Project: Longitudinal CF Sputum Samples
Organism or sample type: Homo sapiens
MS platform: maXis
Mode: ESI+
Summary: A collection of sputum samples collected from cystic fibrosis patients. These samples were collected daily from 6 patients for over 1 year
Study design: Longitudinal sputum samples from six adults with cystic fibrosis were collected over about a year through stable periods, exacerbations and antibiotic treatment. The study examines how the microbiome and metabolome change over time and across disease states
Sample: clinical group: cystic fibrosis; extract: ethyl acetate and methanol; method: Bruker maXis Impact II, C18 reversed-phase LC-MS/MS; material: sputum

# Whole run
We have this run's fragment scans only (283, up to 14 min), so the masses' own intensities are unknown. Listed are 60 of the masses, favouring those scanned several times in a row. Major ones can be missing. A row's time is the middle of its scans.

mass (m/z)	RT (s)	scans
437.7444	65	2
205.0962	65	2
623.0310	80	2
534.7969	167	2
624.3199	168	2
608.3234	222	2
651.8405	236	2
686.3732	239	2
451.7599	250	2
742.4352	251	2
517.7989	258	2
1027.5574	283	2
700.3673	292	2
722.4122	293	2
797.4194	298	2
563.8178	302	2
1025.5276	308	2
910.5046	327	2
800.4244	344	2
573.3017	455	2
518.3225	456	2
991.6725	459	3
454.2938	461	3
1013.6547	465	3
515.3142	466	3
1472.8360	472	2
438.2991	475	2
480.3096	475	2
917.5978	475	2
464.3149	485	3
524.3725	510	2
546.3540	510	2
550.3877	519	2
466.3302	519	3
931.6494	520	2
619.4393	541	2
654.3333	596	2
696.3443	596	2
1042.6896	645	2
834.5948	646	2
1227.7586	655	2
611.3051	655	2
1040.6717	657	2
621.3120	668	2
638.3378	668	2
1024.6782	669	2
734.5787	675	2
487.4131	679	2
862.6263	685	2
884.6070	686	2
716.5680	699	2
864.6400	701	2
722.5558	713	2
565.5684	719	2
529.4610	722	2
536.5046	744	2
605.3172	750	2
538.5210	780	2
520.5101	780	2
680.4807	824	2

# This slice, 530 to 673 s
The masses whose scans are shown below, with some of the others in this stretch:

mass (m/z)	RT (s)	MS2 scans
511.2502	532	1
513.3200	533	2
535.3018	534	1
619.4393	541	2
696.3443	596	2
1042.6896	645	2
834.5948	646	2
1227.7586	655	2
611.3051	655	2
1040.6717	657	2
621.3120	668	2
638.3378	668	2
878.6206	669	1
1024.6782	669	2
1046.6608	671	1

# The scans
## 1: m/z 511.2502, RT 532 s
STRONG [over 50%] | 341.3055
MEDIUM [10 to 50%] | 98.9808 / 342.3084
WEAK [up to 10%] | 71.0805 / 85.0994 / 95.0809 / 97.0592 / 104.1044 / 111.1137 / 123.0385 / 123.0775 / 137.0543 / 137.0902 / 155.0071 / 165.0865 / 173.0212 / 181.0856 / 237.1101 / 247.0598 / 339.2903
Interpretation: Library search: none. Candidate ion formulas, none certain: C23H44O8PS+, score 0.16.

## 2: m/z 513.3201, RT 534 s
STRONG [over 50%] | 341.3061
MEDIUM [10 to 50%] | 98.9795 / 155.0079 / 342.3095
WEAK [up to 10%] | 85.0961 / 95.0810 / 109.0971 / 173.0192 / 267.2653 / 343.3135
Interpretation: Likely the lipid LPG 18:0 (C24H49O9P, [M+H]+). A better scan would help confirm this. Confidence 0.74.
Annotated peaks: 341.3061 C21H41O3+

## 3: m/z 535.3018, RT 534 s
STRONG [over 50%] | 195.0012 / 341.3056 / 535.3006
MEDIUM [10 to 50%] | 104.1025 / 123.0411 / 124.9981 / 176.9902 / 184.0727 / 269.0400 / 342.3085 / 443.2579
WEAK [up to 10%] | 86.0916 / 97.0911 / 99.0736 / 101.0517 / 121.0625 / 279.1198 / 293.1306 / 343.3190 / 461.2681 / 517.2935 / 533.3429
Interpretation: Elutes with scan 2, and together they fit one molecule, C24H49O9P, as [M+H]+ there and [M+Na]+ here. That would make the ion C24H49NaO9P+.

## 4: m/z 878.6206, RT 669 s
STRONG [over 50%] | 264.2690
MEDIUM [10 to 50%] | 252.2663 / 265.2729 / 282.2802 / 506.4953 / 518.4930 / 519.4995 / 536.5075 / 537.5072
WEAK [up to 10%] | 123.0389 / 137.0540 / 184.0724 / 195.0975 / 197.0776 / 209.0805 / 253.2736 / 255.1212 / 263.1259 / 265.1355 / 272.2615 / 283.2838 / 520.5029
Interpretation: Tentatively the lipid Hex2Cer 34:1;O3 (C46H87NO14, [M+H]+). A better scan would help confirm this. Confidence 0.83.
Annotated peaks: 209.0805 C11H13O4+ | 255.1212 C13H19O5+ | 264.2690 C18H34N+ | 518.4930 C34H64NO2+

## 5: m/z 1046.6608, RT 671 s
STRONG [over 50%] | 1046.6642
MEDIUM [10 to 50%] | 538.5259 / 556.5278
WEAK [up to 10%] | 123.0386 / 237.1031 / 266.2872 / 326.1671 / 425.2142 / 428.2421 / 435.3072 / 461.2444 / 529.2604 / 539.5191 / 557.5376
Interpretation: Ion formula C52H97NNaO18+; adduct and structure open. Another ion of the same compound would help confirm this.

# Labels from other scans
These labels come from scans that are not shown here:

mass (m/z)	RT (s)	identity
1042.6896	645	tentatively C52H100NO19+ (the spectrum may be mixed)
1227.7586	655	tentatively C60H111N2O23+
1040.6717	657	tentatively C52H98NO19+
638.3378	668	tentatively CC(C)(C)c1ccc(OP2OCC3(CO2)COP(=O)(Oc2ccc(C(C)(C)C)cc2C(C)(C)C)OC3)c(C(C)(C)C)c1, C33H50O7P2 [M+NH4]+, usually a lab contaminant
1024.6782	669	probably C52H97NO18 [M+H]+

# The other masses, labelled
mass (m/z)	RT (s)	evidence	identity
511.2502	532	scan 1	not assigned
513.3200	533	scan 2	likely LPG 18:0, C24H49O9P [M+H]+
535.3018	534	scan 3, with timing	probably [M+Na]+ of the molecule that gives 513.3200 (likely LPG 18:0)
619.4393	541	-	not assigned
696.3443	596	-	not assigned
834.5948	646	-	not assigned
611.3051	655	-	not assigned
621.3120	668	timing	probably [M+H]+ of the molecule that gives 638.3378 (C33H50O7P2), usually a lab contaminant
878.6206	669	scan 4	tentatively Hex2Cer 34:1;O3, C46H87NO14 [M+H]+
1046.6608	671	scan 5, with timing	probably [M+Na]+ of the molecule that gives 1024.6782 (C52H97NO18)

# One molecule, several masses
- At 533 s, 2 masses probably come from one molecule, likely LPG 18:0 (C24H49O9P): 513.3200 [M+H]+ and 535.3018 [M+Na]+.
- At 668 s, 2 masses probably come from one molecule, tentatively CC(C)(C)c1ccc(OP2OCC3(CO2)COP(=O)(Oc2ccc(C(C)(C)C)cc2C(C)(C)C)OC3)c(C(C)(C)C)c1 (C33H50O7P2), usually a lab contaminant: 638.3378 [M+NH4]+ and 621.3120 [M+H]+.
- At 669 s, 2 masses probably come from one molecule, C52H97NO18: 1024.6782 [M+H]+ and 1046.6608 [M+Na]+.